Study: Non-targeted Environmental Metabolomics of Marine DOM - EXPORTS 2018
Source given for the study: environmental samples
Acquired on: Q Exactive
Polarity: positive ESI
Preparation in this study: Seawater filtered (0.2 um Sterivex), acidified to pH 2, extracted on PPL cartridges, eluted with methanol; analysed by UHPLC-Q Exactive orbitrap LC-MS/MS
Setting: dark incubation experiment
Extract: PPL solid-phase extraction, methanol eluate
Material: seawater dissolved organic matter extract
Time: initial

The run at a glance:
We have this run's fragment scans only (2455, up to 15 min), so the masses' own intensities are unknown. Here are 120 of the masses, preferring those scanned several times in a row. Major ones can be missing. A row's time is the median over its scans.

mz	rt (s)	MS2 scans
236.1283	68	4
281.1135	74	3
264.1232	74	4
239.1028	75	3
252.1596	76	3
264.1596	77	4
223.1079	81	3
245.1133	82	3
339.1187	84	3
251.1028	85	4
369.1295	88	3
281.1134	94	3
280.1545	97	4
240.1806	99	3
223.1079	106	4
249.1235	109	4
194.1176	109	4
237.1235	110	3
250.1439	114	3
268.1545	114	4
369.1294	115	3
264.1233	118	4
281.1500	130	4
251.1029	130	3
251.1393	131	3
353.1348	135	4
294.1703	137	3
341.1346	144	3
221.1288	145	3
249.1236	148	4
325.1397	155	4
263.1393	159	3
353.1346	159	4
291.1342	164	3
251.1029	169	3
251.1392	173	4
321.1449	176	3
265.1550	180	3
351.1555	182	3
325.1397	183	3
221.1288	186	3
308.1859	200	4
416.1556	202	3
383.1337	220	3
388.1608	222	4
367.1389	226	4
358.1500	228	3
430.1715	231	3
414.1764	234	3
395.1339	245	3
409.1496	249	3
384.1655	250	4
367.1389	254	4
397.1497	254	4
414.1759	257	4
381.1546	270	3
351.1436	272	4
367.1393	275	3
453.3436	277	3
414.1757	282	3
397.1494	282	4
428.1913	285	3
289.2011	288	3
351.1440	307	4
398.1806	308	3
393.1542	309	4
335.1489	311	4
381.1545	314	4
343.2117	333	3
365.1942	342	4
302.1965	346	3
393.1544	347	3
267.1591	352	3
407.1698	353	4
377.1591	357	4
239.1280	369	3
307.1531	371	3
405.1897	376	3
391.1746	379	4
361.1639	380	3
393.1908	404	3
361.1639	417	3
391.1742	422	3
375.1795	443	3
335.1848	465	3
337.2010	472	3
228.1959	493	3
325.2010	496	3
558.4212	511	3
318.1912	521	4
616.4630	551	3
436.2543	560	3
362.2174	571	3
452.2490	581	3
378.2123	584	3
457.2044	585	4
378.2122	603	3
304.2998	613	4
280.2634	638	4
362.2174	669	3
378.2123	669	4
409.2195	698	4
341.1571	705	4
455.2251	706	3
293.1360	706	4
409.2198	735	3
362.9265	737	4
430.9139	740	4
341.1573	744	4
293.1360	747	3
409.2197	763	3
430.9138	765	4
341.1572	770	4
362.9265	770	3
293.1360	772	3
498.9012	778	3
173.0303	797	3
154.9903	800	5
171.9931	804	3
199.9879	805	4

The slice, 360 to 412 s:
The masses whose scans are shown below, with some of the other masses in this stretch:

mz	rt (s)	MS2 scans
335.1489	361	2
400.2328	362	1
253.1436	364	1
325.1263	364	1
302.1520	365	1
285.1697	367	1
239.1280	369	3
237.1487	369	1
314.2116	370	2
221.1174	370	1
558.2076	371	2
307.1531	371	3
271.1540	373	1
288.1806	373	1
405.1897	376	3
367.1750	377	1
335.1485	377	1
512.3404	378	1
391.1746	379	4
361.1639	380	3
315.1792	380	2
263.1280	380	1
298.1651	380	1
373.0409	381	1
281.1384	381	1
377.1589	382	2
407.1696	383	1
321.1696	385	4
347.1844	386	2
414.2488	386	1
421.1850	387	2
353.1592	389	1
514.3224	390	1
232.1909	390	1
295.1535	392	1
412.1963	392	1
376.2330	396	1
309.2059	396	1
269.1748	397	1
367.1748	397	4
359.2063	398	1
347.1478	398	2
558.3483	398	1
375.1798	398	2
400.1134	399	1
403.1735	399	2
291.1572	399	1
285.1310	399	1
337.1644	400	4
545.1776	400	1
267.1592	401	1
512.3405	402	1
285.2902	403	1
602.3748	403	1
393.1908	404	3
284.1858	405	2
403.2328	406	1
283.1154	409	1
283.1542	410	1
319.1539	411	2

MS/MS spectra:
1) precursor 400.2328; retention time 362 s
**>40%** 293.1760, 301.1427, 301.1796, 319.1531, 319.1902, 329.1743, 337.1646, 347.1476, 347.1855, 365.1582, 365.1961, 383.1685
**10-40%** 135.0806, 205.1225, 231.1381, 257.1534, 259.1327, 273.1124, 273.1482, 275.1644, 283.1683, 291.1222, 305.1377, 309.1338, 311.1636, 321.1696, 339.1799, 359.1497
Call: The ion is C20H34NO7+.
Annotated peaks:
  365.1961 = C20H29O6+ (loss of H2O + NH3)
  347.1855 = C20H27O5+ (loss of 2 H2O + NH3)
  339.1799 = C18H27O6+ (loss of C2H7NO)
  337.1646 = C18H25O6+
  329.1743 = C20H25O4+
  321.1696 = C18H25O5+
  319.1902 = C19H27O4+
  319.1531 = C18H23O5+
  311.1636 = C20H23O3+
  305.1377 = C17H21O5+
  301.1796 = C19H25O3+
  301.1427 = C18H21O4+
  275.1644 = C17H23O3+
  273.1482 = C17H21O3+
  257.1534 = C17H21O2+
  205.1225 = C13H17O2+ (loss of C7H17NO5)
  135.0806 = C9H11O+

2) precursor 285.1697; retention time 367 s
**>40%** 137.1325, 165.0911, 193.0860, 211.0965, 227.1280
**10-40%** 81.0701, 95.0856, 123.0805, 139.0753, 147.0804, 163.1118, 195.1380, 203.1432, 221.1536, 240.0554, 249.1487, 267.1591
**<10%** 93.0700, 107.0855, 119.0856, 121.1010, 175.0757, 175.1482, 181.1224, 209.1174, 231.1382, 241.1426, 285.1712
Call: The ion is C15H25O5+.
Annotated peaks:
  285.1712 = C15H25O5+ (precursor)
  267.1591 = C15H23O4+ (loss of H2O)
  249.1487 = C15H21O3+ (loss of 2 H2O)
  241.1426 = C13H21O4+ (loss of C2H4O)
  231.1382 = C15H19O2+ (loss of 3 H2O)
  227.1280 = C12H19O4+ (loss of C3H6O)
  221.1536 = C14H21O2+ (loss of CH2O2 + H2O)
  211.0965 = C11H15O4+ (loss of C4H10O)
  209.1174 = C12H17O3+ (loss of C3H8O2)
  203.1432 = C14H19O+
  195.1380 = C12H19O2+ (loss of C3H6O3)
  181.1224 = C11H17O2+ (loss of C4H8O3)
  175.1482 = C13H19+ (loss of C2H6O5)
  165.0911 = C10H13O2+ (loss of C5H12O3)
  163.1118 = C11H15O+ (loss of C4H10O4)
  147.0804 = C10H11O+
  139.0753 = C8H11O2+ (loss of C7H14O3)
  137.1325 = C10H17+ (loss of C5H8O5)
  121.1010 = C9H13+ (loss of C6H12O5)
  119.0856 = C9H11+ (loss of C6H14O5)
  107.0855 = C8H11+ (loss of C7H14O5)
  95.0856 = C7H11+ (loss of C8H14O5)
  93.0700 = C7H9+ (loss of C8H16O5)
  81.0701 = C6H9+

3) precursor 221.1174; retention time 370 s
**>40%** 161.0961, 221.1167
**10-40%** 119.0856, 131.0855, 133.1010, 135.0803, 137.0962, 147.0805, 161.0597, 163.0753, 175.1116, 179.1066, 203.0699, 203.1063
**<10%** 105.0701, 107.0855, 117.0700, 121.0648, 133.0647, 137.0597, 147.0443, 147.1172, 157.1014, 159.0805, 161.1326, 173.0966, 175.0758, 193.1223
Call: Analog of Eremofortin B (CC(C)=C1CC2(C)C(=CC1=O)C1OC1C(O)C2C); mass difference -28.0313, -C2H4. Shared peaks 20, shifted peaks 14. So [M+H]+ of C13H16O3. The scaffold is a hypothesis.
Annotated peaks:
  221.1167 = C13H17O3+ (precursor)
  203.1063 = C13H15O2+ (loss of H2O)
  193.1223 = C12H17O2+ (loss of CO)
  179.1066 = C11H15O2+ (loss of C2H2O)
  175.1116 = C12H15O+ (loss of CH2O2)
  173.0966 = C12H13O+ (loss of CH4O2)
  163.0753 = C10H11O2+ (loss of C3H6O)
  161.0961 = C11H13O+ (loss of C2H4O2)
  161.0597 = C10H9O2+ (loss of C3H8O)
  159.0805 = C11H11O+ (loss of C2H6O2)
  157.1014 = C12H13+ (loss of CH2O2 + H2O)
  147.1172 = C11H15+ (loss of C2H2O3)
  147.0805 = C10H11O+ (loss of C3H6O2)
  137.0962 = C9H13O+ (loss of C4H4O2)
  137.0597 = C8H9O2+ (loss of C5H8O)
  135.0803 = C9H11O+ (loss of C4H6O2)
  133.1010 = C10H13+ (loss of C3H4O3)
  133.0647 = C9H9O+ (loss of C4H8O2)
  131.0855 = C10H11+ (loss of C3H6O3)
  121.0648 = C8H9O+ (loss of C5H8O2)
  119.0856 = C9H11+ (loss of C4H6O3)
  117.0700 = C9H9+ (loss of C4H8O3)
  107.0855 = C8H11+ (loss of C5H6O3)
  105.0701 = C8H9+ (loss of C5H8O3)

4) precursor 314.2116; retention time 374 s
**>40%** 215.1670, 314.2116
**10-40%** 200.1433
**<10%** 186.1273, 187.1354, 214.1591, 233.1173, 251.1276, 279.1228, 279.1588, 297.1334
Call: C20H28NO2+; most likely C20H27NO2 as [M+H]+. No structure assigned.
Annotated peaks:
  314.2116 = C20H28NO2+ (precursor)
  215.1670 = C15H21N+•
  214.1591 = C15H20N+ (loss of C5H8O2)
  200.1433 = C14H18N+ (loss of C6H10O2)

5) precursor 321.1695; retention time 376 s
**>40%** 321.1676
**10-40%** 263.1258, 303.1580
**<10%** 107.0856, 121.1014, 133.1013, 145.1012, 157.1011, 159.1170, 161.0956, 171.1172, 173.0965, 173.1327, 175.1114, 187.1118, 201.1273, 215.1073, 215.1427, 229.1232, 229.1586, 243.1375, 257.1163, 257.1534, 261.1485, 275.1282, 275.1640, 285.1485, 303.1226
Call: Mass differences fit H2O to 303.1580, 2 H2O to 285.1485, CH2O2 to 275.1640, CH2O2 + H2O to 257.1534. Fragments with one fitting formula: 173.1327 C13H17+, 171.1172 C13H15+, 161.0956 C11H13O+, 159.1170 C12H15+, 157.1011 C12H13+, 145.1012 C11H13+, 133.1013 C10H13+, 121.1014 C9H13+, 107.0856 C8H11+. No formula scored well. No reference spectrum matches.

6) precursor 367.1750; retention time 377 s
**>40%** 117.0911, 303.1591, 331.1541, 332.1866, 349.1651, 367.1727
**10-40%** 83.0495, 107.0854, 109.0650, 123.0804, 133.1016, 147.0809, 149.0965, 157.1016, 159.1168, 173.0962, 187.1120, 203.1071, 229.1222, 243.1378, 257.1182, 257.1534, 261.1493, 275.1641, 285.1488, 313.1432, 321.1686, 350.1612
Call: Mass differences fit H2O to 349.1651, 2 H2O to 331.1541, CH2O2 to 321.1686, CH2O2 + H2O to 303.1591. Fragments with one fitting formula: 159.1168 C12H15+, 157.1016 C12H13+, 149.0965 C10H13O+, 133.1016 C10H13+, 117.0911 C6H13O2+, 109.0650 C7H9O+, 107.0854 C8H11+, 83.0495 C5H7O+. No formula scored well. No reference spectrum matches.

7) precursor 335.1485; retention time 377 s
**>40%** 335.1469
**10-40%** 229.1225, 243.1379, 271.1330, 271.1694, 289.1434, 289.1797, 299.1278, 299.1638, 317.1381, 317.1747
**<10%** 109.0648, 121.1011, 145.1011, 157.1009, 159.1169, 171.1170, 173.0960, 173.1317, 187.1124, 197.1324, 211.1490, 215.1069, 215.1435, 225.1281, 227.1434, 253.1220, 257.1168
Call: Mass differences fit H2O to 317.1381, 2 H2O to 299.1278, CH2O2 to 289.1434, CH2O2 + H2O to 271.1330. Fragments with one fitting formula: 171.1170 C13H15+, 159.1169 C12H15+, 157.1009 C12H13+, 145.1011 C11H13+, 121.1011 C9H13+, 109.0648 C7H9O+. No formula scored well. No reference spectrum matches.

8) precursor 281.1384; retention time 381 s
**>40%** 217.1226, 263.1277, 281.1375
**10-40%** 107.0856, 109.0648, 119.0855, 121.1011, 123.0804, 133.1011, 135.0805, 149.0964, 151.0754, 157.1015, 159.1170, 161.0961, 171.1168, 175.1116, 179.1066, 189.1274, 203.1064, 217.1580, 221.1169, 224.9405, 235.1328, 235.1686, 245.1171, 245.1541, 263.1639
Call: The ion is C15H21O5+.
Annotated peaks:
  281.1375 = C15H21O5+ (precursor)
  263.1277 = C15H19O4+ (loss of H2O)
  245.1171 = C15H17O3+ (loss of 2 H2O)
  235.1328 = C14H19O3+ (loss of CH2O2)
  221.1169 = C13H17O3+ (loss of C2H4O2)
  217.1226 = C14H17O2+ (loss of CH2O2 + H2O)
  203.1064 = C13H15O2+ (loss of C2H6O3)
  189.1274 = C13H17O+ (loss of C2H4O4)
  179.1066 = C11H15O2+ (loss of C4H6O3)
  175.1116 = C12H15O+ (loss of C3H6O4)
  171.1168 = C13H15+ (loss of C2H6O5)
  161.0961 = C11H13O+ (loss of C4H8O4)
  159.1170 = C12H15+ (loss of C3H6O5)
  157.1015 = C12H13+ (loss of C3H8O5)
  151.0754 = C9H11O2+ (loss of C6H10O3)
  149.0964 = C10H13O+ (loss of C5H8O4)
  135.0805 = C9H11O+ (loss of C6H10O4)
  133.1011 = C10H13+ (loss of C5H8O5)
  121.1011 = C9H13+ (loss of C6H8O5)
  119.0855 = C9H11+ (loss of C6H10O5)
  109.0648 = C7H9O+ (loss of C8H12O4)
  107.0856 = C8H11+ (loss of C7H10O5)

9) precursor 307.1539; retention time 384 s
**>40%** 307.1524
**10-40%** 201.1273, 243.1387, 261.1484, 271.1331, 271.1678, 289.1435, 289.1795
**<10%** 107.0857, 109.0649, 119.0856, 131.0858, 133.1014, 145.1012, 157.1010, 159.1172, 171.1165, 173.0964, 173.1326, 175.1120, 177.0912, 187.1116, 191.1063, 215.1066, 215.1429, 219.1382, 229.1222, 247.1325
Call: C17H23O5+; most likely C17H22O5 as [M+H]+. No structure assigned.
Annotated peaks:
  307.1524 = C17H23O5+ (precursor)
  289.1435 = C17H21O4+ (loss of H2O)
  271.1331 = C17H19O3+ (loss of 2 H2O)
  261.1484 = C16H21O3+ (loss of CH2O2)
  247.1325 = C15H19O3+ (loss of C2H4O2)
  243.1387 = C16H19O2+ (loss of CH2O2 + H2O)
  229.1222 = C15H17O2+ (loss of C2H6O3)
  219.1382 = C14H19O2+ (loss of C3H4O3)
  215.1429 = C15H19O+ (loss of C2H4O4)
  215.1066 = C14H15O2+ (loss of C3H8O3)
  201.1273 = C14H17O+ (loss of C3H6O4)
  191.1063 = C12H15O2+ (loss of C5H8O3)
  187.1116 = C13H15O+ (loss of C4H8O4)
  177.0912 = C11H13O2+ (loss of C6H10O3)
  175.1120 = C12H15O+ (loss of C5H8O4)
  173.1326 = C13H17+ (loss of C4H6O5)
  173.0964 = C12H13O+ (loss of C5H10O4)
  171.1165 = C13H15+ (loss of C4H8O5)
  159.1172 = C12H15+ (loss of C5H8O5)
  157.1010 = C12H13+ (loss of C5H10O5)
  145.1012 = C11H13+ (loss of C6H10O5)
  133.1014 = C10H13+ (loss of C7H10O5)
  131.0858 = C10H11+ (loss of C7H12O5)
  119.0856 = C9H11+ (loss of C8H12O5)
  109.0649 = C7H9O+ (loss of C10H14O4)
  107.0857 = C8H11+

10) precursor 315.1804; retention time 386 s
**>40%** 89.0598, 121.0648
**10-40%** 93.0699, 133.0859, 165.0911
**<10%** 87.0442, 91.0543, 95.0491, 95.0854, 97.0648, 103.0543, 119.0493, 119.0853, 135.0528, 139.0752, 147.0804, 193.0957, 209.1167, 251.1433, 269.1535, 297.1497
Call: Tentatively 2-[2-[2-[2-(2-phenoxyethoxy)ethoxy]ethoxy]ethoxy]ethanol, OCCOCCOCCOCCOCCOc1ccccc1 or a related isomer (C16H26O6, [M+H]+).
Structure candidates for C16H26O6 [M+H]+, most likely first:
  2-[2-[2-[2-(2-phenoxyethoxy)ethoxy]ethoxy]ethoxy]ethanol, OCCOCCOCCOCCOCCOc1ccccc1, p=35%
  not listed, p=65%
Annotated peaks:
  209.1167 = C12H17O3+ (loss of C4H10O3)
  165.0911 = C10H13O2+ (loss of C6H14O4)
  147.0804 = C10H11O+
  133.0859 = C6H13O3+ (loss of C10H14O3)
  121.0648 = C8H9O+ (loss of C8H18O5)
  95.0491 = C6H7O+
  93.0699 = C7H9+
  91.0543 = C7H7+
  89.0598 = C4H9O2+

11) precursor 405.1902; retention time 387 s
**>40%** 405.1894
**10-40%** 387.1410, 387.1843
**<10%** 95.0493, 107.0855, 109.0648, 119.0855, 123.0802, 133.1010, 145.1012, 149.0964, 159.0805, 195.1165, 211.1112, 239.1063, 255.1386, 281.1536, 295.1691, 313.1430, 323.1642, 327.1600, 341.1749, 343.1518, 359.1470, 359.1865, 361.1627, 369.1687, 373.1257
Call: Ion formula probably C22H29O7+.
Structure candidates for C22H28O7 [M+H]+, most likely first:
  Scytalidic-acid, CCCCCC1CC2=C(CC(O)(CCCC)CC3=C1C(=O)OC3=O)C(=O)OC2=O, p=12%
  5-hydroxy-deoxyscytalidin, CCCCCC1CC2=C(C(=O)OC2=O)C(O)C(CCCC)CC2=C1C(=O)OC2=O, p=3%
  CCCCC1CCC2=C(CC(O)(CCCC)CC3=C1C(=O)OC3=O)C(=O)OC2=O, p=3%
  not listed, p=82%
Annotated peaks:
  405.1894 = C22H29O7+ (precursor)
  369.1687 = C22H25O5+ (loss of 2 H2O)
  341.1749 = C21H25O4+ (loss of CH2O2 + H2O)
  327.1600 = C20H23O4+ (loss of C2H6O3)
  323.1642 = C21H23O3+
  313.1430 = C19H21O4+ (loss of C3H8O3)
  295.1691 = C20H23O2+ (loss of C2H6O5)
  281.1536 = C19H21O2+ (loss of C3H8O5)
  255.1386 = C17H19O2+ (loss of C5H10O5)
  239.1063 = C16H15O2+ (loss of C6H14O5)
  211.1112 = C15H15O+ (loss of C7H14O6)
  195.1165 = C15H15+
  159.0805 = C11H11O+
  149.0964 = C10H13O+
  145.1012 = C11H13+
  133.1010 = C10H13+
  119.0855 = C9H11+
  109.0648 = C7H9O+
  107.0855 = C8H11+
  95.0493 = C6H7O+

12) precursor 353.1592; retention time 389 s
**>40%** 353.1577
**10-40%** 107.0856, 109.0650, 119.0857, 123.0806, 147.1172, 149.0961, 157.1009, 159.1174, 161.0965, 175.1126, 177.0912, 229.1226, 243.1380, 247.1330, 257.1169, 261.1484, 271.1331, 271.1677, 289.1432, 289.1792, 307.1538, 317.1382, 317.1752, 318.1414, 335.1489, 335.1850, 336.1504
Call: C18H25O7+; most likely C18H24O7 as [M+H]+. No structure assigned.
Annotated peaks:
  353.1577 = C18H25O7+ (precursor)
  335.1489 = C18H23O6+ (loss of H2O)
  317.1382 = C18H21O5+ (loss of 2 H2O)
  307.1538 = C17H23O5+ (loss of CH2O2)
  289.1432 = C17H21O4+ (loss of CH2O2 + H2O)
  271.1331 = C17H19O3+
  261.1484 = C16H21O3+ (loss of C2H4O4)
  257.1169 = C16H17O3+
  247.1330 = C15H19O3+ (loss of C3H6O4)
  243.1380 = C16H19O2+ (loss of C2H6O5)
  229.1226 = C15H17O2+ (loss of C3H8O5)
  177.0912 = C11H13O2+ (loss of C7H12O5)
  175.1126 = C12H15O+ (loss of C6H10O6)
  161.0965 = C11H13O+ (loss of C7H12O6)
  159.1174 = C12H15+ (loss of C6H10O7)
  157.1009 = C12H13+ (loss of C6H12O7)
  149.0961 = C10H13O+
  147.1172 = C11H15+
  119.0857 = C9H11+
  109.0650 = C7H9O+
  107.0856 = C8H11+

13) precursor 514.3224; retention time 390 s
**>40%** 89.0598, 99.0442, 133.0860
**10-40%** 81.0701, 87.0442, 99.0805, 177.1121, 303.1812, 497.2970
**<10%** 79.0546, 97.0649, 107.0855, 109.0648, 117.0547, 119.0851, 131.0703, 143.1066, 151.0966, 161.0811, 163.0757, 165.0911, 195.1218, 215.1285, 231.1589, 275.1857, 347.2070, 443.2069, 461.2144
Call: C23H48NO11+; most likely C23H44O11 as [M+NH4]+. No structure assigned.
Annotated peaks:
  497.2970 = C23H45O11+ (loss of NH3)
  231.1589 = C12H23O4+
  215.1285 = C11H19O4+
  177.1121 = C8H17O4+
  143.1066 = C8H15O2+
  133.0860 = C6H13O3+
  117.0547 = C5H9O3+
  109.0648 = C7H9O+
  99.0805 = C6H11O+
  99.0442 = C5H7O2+
  89.0598 = C4H9O2+
  87.0442 = C4H7O2+
  81.0701 = C6H9+

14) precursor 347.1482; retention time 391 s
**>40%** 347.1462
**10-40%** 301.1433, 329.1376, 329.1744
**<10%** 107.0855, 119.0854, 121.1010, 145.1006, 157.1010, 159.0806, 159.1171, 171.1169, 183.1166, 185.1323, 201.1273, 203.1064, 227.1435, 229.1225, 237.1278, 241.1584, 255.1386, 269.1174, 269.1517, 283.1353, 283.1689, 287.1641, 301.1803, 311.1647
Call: Mass differences fit H2O to 329.1376, CH2O2 to 301.1433, C6H8O6 to 171.1169. Fragments with one fitting formula: 171.1169 C13H15+, 159.1171 C12H15+, 157.1010 C12H13+, 121.1010 C9H13+, 119.0854 C9H11+, 107.0855 C8H11+. No formula scored well. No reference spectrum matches.

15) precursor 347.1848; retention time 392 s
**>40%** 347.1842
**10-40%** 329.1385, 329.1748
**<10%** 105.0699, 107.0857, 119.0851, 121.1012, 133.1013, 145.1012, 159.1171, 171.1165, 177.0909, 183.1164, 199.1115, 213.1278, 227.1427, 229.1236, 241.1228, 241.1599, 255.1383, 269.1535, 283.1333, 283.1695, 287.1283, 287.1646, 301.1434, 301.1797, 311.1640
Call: The ion is C20H27O5+.
Annotated peaks:
  347.1842 = C20H27O5+ (precursor)
  329.1748 = C20H25O4+ (loss of H2O)
  311.1640 = C20H23O3+ (loss of 2 H2O)
  301.1797 = C19H25O3+ (loss of CH2O2)
  301.1434 = C18H21O4+ (loss of C2H6O)
  287.1646 = C18H23O3+ (loss of C2H4O2)
  287.1283 = C17H19O4+ (loss of C3H8O)
  283.1695 = C19H23O2+ (loss of CH2O2 + H2O)
  283.1333 = C18H19O3+
  269.1535 = C18H21O2+ (loss of C2H6O3)
  255.1383 = C17H19O2+ (loss of C3H8O3)
  241.1228 = C16H17O2+ (loss of C4H10O3)
  227.1427 = C16H19O+ (loss of C4H8O4)
  213.1278 = C15H17O+ (loss of C5H10O4)
  199.1115 = C14H15O+ (loss of C6H12O4)
  183.1164 = C14H15+ (loss of C6H12O5)
  177.0909 = C11H13O2+ (loss of C9H14O3)
  171.1165 = C13H15+ (loss of C7H12O5)
  159.1171 = C12H15+ (loss of C8H12O5)
  145.1012 = C11H13+
  133.1013 = C10H13+
  121.1012 = C9H13+
  119.0851 = C9H11+
  107.0857 = C8H11+
  105.0699 = C8H9+

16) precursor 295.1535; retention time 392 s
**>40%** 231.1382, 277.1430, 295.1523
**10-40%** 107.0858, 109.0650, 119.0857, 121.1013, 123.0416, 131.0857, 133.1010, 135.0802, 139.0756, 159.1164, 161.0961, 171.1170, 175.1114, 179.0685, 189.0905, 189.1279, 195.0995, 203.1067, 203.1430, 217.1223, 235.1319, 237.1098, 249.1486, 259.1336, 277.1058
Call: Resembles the [M+H-H2O]+ spectrum of artemisinin (CC1CCC2C(C)C(=O)OC3OC4(C)CCC1C32OO4, m/z 265.1434); the precursor differs by +CH2O. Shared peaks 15, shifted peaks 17. That gives C16H23O5+. Treat the relationship as a lead only.
Annotated peaks:
  295.1523 = C16H23O5+ (precursor)
  277.1430 = C16H21O4+ (loss of H2O)
  259.1336 = C16H19O3+ (loss of 2 H2O)
  249.1486 = C15H21O3+ (loss of CH2O2)
  231.1382 = C15H19O2+ (loss of CH2O2 + H2O)
  217.1223 = C14H17O2+ (loss of C2H6O3)
  203.1430 = C14H19O+ (loss of C2H4O4)
  203.1067 = C13H15O2+ (loss of C3H8O3)
  189.1279 = C13H17O+ (loss of C3H6O4)
  189.0905 = C12H13O2+ (loss of C4H10O3)
  175.1114 = C12H15O+ (loss of C4H8O4)
  161.0961 = C11H13O+ (loss of C5H10O4)
  159.1164 = C12H15+ (loss of C4H8O5)
  139.0756 = C8H11O2+ (loss of C8H12O3)
  135.0802 = C9H11O+ (loss of C7H12O4)
  133.1010 = C10H13+ (loss of C6H10O5)
  131.0857 = C10H11+ (loss of C6H12O5)
  121.1013 = C9H13+ (loss of C7H10O5)
  119.0857 = C9H11+ (loss of C7H12O5)
  109.0650 = C7H9O+ (loss of C9H14O4)
  107.0858 = C8H11+ (loss of C8H12O5)

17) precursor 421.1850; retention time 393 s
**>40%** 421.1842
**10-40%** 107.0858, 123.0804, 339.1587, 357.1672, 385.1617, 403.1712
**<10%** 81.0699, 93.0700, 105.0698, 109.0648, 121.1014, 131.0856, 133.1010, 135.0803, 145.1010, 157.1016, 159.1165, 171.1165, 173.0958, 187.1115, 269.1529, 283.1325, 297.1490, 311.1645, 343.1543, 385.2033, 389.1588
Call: C22H29O8+; most likely C22H28O8 as [M+H]+. No structure assigned.
Structure candidates for C22H28O8 [M+H]+, most likely first:
  CC1CC12C(=O)C1=C(C(=O)C2O)C2(C)CCCC(C)(CC(=O)O)C2C(O)C1OC=O, p=10%
  not listed, p=90%
Annotated peaks:
  421.1842 = C22H29O8+ (precursor)
  389.1588 = C21H25O7+ (loss of CH4O)
  343.1543 = C20H23O5+ (loss of C2H6O3)
  339.1587 = C21H23O4+
  311.1645 = C20H23O3+ (loss of C2H6O5)
  297.1490 = C19H21O3+ (loss of C3H8O5)
  283.1325 = C18H19O3+ (loss of C4H10O5)
  269.1529 = C18H21O2+ (loss of C4H8O6)
  187.1115 = C13H15O+
  173.0958 = C12H13O+
  171.1165 = C13H15+
  159.1165 = C12H15+
  157.1016 = C12H13+
  145.1010 = C11H13+
  135.0803 = C9H11O+
  133.1010 = C10H13+
  131.0856 = C10H11+
  121.1014 = C9H13+
  109.0648 = C7H9O+
  107.0858 = C8H11+
  105.0698 = C8H9+
  93.0700 = C7H9+
  81.0699 = C6H9+

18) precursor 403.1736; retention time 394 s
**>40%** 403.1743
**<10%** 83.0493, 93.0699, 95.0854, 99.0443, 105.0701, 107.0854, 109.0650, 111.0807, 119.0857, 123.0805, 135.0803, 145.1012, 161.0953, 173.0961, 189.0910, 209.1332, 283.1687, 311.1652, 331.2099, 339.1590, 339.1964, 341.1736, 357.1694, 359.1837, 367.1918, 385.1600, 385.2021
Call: Ion formula probably C22H27O7+. A better scan would help confirm this.
Annotated peaks:
  403.1743 = C22H27O7+ (precursor)
  357.1694 = C21H25O5+ (loss of CH2O2)
  339.1590 = C21H23O4+ (loss of CH2O2 + H2O)
  311.1652 = C20H23O3+ (loss of C2H4O4)
  283.1687 = C19H23O2+ (loss of C3H4O5)
  209.1332 = C16H17+ (loss of C6H10O7)
  189.0910 = C12H13O2+
  173.0961 = C12H13O+
  161.0953 = C11H13O+
  145.1012 = C11H13+
  135.0803 = C9H11O+
  119.0857 = C9H11+
  111.0807 = C7H11O+
  109.0650 = C7H9O+
  107.0854 = C8H11+
  105.0701 = C8H9+
  99.0443 = C5H7O2+
  95.0854 = C7H11+
  93.0699 = C7H9+
  83.0493 = C5H7O+

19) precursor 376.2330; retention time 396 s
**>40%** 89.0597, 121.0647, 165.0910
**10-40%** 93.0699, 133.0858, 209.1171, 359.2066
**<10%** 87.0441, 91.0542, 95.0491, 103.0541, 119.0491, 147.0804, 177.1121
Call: [M+NH4]+ of C18H30O7, probably OCCOCCOCCOCCOCCOCCOc1ccccc1. Class: Phenol ethers.
Structure candidates for C18H30O7 [M+NH4]+, most likely first:
  OCCOCCOCCOCCOCCOCCOc1ccccc1, p=78%
  not listed, p=22%
Annotated peaks:
  359.2066 = C18H31O7+ (loss of NH3)
  177.1121 = C8H17O4+ (*CCOCCOCCOCCO)
  165.0910 = C10H13O2+ (*CCOCCOc1ccccc1)
  147.0804 = C10H11O+
  133.0858 = C6H13O3+ (*CCOCCOCCO)
  121.0647 = C8H9O+ (*CCOc1ccccc1)
  93.0699 = C7H9+
  89.0597 = C4H9O2+ (*CCOCCO)

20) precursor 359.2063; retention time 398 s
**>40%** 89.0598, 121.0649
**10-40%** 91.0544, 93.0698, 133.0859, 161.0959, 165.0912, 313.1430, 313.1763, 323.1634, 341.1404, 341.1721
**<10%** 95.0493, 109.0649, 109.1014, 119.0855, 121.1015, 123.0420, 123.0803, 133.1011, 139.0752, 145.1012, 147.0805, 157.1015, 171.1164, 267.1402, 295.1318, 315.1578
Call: Comes out with scan 19, and the two masses fit one molecule, C18H30O7, as [M+NH4]+ there and [M+H]+ here. The ion is then C18H31O7+.
Structure candidates for C18H30O7 [M+H]+, most likely first:
  OCCOCCOCCOCCOCCOCCOc1ccccc1, p=44%
  not listed, p=56%
Annotated peaks:
  171.1164 = C13H15+
  165.0912 = C10H13O2+ (loss of C8H18O5)
  161.0959 = C11H13O+
  157.1015 = C12H13+
  147.0805 = C10H11O+
  145.1012 = C11H13+
  139.0752 = C8H11O2+
  133.1011 = C10H13+
  133.0859 = C6H13O3+
  121.1015 = C9H13+
  121.0649 = C8H9O+
  119.0855 = C9H11+
  109.1014 = C8H13+
  109.0649 = C7H9O+
  95.0493 = C6H7O+
  93.0698 = C7H9+
  91.0544 = C7H7+
  89.0598 = C4H9O2+

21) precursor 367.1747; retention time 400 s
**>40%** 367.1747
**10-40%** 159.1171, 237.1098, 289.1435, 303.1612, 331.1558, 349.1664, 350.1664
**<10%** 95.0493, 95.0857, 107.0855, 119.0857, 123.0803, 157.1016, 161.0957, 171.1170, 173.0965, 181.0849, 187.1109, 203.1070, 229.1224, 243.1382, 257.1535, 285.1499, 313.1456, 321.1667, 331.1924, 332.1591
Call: C19H27O7+; most likely C19H26O7 as [M+H]+. No structure assigned.
Annotated peaks:
  367.1747 = C19H27O7+ (precursor)
  289.1435 = C17H21O4+ (loss of C2H6O3)
  257.1535 = C17H21O2+ (loss of C2H6O5)
  243.1382 = C16H19O2+ (loss of C3H8O5)
  229.1224 = C15H17O2+ (loss of C4H10O5)
  203.1070 = C13H15O2+ (loss of C6H12O5)
  187.1109 = C13H15O+ (loss of C6H12O6)
  173.0965 = C12H13O+ (loss of C7H14O6)
  171.1170 = C13H15+ (loss of C6H12O7)
  161.0957 = C11H13O+
  159.1171 = C12H15+
  157.1016 = C12H13+
  119.0857 = C9H11+
  107.0855 = C8H11+
  95.0857 = C7H11+
  95.0493 = C6H7O+

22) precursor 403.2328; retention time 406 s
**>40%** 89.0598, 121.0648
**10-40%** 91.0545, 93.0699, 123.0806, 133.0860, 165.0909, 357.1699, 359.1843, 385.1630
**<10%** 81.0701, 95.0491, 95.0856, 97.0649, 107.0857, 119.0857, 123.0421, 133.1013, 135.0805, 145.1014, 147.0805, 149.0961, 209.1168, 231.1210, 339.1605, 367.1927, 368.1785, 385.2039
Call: [M+H]+ of C20H34O8, probably OCCOCCOCCOCCOCCOCCOCCOc1ccccc1.
Structure candidates for C20H34O8 [M+H]+, most likely first:
  OCCOCCOCCOCCOCCOCCOCCOc1ccccc1, p=71%
  not listed, p=29%
Annotated peaks:
  209.1168 = C12H17O3+ (*CCOCCOCCOc1ccccc1)
  165.0909 = C10H13O2+ (*CCOCCOc1ccccc1)
  149.0961 = C10H13O+
  147.0805 = C10H11O+
  145.1014 = C11H13+
  135.0805 = C9H11O+
  133.1013 = C10H13+
  133.0860 = C6H13O3+ (*CCOCCOCCO)
  121.0648 = C8H9O+ (*CCOc1ccccc1)
  119.0857 = C9H11+
  107.0857 = C8H11+
  97.0649 = C6H9O+
  95.0856 = C7H11+
  95.0491 = C6H7O+ (*Oc1ccccc1)
  93.0699 = C7H9+
  91.0545 = C7H7+
  89.0598 = C4H9O2+ (*CCOCCO)
  81.0701 = C6H9+

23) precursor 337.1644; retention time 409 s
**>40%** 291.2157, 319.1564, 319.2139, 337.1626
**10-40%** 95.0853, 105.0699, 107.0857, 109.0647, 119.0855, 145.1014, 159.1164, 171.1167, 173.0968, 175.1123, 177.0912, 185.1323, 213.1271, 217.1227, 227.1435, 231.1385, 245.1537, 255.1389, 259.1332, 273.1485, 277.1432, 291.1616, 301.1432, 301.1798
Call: Mass differences fit 2 H2O to 301.1432, C2H4O2 to 277.1432, CH2O2 + H2O to 273.1485, C6H10O5 to 175.1123. Fragments with one fitting formula: 171.1167 C13H15+, 159.1164 C12H15+, 145.1014 C11H13+, 119.0855 C9H11+, 109.0647 C7H9O+, 107.0857 C8H11+, 105.0699 C8H9+, 95.0853 C7H11+. No formula scored well. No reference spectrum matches.

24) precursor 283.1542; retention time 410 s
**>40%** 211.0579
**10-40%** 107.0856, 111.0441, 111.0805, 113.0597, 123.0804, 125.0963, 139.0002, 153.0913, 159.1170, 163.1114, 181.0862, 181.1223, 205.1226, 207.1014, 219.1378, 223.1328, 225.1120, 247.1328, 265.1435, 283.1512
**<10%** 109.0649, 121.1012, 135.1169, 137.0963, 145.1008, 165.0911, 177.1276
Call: C15H23O5+; most likely C15H22O5 as [M+H]+. No structure assigned.
Annotated peaks:
  283.1512 = C15H23O5+ (precursor)
  265.1435 = C15H21O4+ (loss of H2O)
  247.1328 = C15H19O3+ (loss of 2 H2O)
  225.1120 = C12H17O4+ (loss of C3H6O)
  223.1328 = C13H19O3+ (loss of C2H4O2)
  219.1378 = C14H19O2+ (loss of CH2O2 + H2O)
  207.1014 = C12H15O3+ (loss of C3H8O2)
  205.1226 = C13H17O2+ (loss of C2H6O3)
  181.1223 = C11H17O2+ (loss of C4H6O3)
  181.0862 = C10H13O3+ (loss of C5H10O2)
  177.1276 = C12H17O+ (loss of C3H6O4)
  165.0911 = C10H13O2+ (loss of C5H10O3)
  163.1114 = C11H15O+ (loss of C4H8O4)
  159.1170 = C12H15+ (loss of C3H8O5)
  153.0913 = C9H13O2+ (loss of C6H10O3)
  145.1008 = C11H13+ (loss of C4H10O5)
  137.0963 = C9H13O+ (loss of C6H10O4)
  135.1169 = C10H15+ (loss of C5H8O5)
  125.0963 = C8H13O+ (loss of C7H10O4)
  121.1012 = C9H13+ (loss of C6H10O5)
  113.0597 = C6H9O2+ (loss of C9H14O3)
  111.0805 = C7H11O+ (loss of C8H12O4)
  111.0441 = C6H7O2+ (loss of C9H16O3)
  109.0649 = C7H9O+ (loss of C8H14O4)
  107.0856 = C8H11+ (loss of C7H12O5)

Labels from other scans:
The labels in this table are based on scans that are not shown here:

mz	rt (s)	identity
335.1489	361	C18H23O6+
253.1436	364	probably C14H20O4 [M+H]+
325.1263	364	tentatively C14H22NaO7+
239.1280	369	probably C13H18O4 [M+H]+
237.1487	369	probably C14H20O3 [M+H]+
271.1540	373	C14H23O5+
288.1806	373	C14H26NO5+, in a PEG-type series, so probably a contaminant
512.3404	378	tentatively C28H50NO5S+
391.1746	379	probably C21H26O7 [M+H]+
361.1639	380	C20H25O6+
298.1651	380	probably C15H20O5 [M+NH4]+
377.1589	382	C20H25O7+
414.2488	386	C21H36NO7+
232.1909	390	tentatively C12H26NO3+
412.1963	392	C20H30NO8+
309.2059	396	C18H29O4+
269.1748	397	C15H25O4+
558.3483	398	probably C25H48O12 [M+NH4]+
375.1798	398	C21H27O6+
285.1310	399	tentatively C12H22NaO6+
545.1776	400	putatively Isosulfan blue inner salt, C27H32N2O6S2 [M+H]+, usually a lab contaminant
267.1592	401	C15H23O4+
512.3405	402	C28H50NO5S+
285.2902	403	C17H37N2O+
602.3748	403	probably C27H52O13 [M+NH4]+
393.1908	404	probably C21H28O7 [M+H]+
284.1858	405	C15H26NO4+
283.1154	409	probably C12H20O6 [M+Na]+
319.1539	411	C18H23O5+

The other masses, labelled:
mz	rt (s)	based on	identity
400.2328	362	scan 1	C20H34NO7+
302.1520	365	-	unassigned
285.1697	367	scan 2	C15H25O5+
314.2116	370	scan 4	probably C20H27NO2 [M+H]+
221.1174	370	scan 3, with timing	probably [M+H-H2O]+ of the molecule that gives 239.1280 (C13H18O4)
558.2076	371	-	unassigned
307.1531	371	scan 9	probably C17H22O5 [M+H]+
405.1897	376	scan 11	tentatively C22H29O7+
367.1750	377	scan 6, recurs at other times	unassigned (perhaps background, or a peak's tail)
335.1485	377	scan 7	unassigned
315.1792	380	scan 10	tentatively 2-[2-[2-[2-(2-phenoxyethoxy)ethoxy]ethoxy]ethoxy]ethanol or an isomer, C16H26O6 [M+H]+, usually a lab contaminant
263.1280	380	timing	probably [M+H-H2O]+ of the molecule that gives 298.1651 (C15H20O5)
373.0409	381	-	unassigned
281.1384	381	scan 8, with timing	probably [M+H]+ of the molecule that gives 298.1651 (C15H20O5)
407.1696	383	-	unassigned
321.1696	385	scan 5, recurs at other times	unassigned (perhaps background, or a peak's tail)
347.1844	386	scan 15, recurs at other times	C20H27O5+ (perhaps background, or a peak's tail)
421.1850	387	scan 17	probably C22H28O8 [M+H]+
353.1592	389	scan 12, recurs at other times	probably C18H24O7 [M+H]+ (perhaps background, or a peak's tail)
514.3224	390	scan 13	probably C23H44O11 [M+NH4]+
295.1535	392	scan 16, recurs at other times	C16H23O5+ (perhaps background, or a peak's tail)
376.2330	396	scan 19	likely OCCOCCOCCOCCOCCOCCOc1ccccc1, C18H30O7 [M+NH4]+, usually a lab contaminant
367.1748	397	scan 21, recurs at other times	probably C19H26O7 [M+H]+ (perhaps background, or a peak's tail)
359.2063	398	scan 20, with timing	probably [M+H]+ of the molecule that gives 376.2330 (likely OCCOCCOCCOCCOCCOCCOc1ccccc1), usually a lab contaminant
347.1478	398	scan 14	unassigned
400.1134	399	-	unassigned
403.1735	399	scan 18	tentatively C22H27O7+
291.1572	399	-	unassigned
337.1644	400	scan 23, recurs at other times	unassigned (perhaps background, or a peak's tail)
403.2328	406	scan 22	likely OCCOCCOCCOCCOCCOCCOCCOc1ccccc1, C20H34O8 [M+H]+, usually a lab contaminant
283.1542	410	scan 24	probably C15H22O5 [M+H]+

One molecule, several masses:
- At 369 s, 2 masses probably come from one molecule, C13H18O4: 239.1280 [M+H]+ and 221.1174 [M+H-H2O]+.
- At 380 s, 3 masses probably come from one molecule, C15H20O5: 298.1651 [M+NH4]+, 281.1384 [M+H]+ and 263.1280 [M+H-H2O]+.
- At 396 s, 2 masses probably come from one molecule, likely OCCOCCOCCOCCOCCOCCOc1ccccc1 (C18H30O7), usually a lab contaminant: 376.2330 [M+NH4]+ and 359.2063 [M+H]+.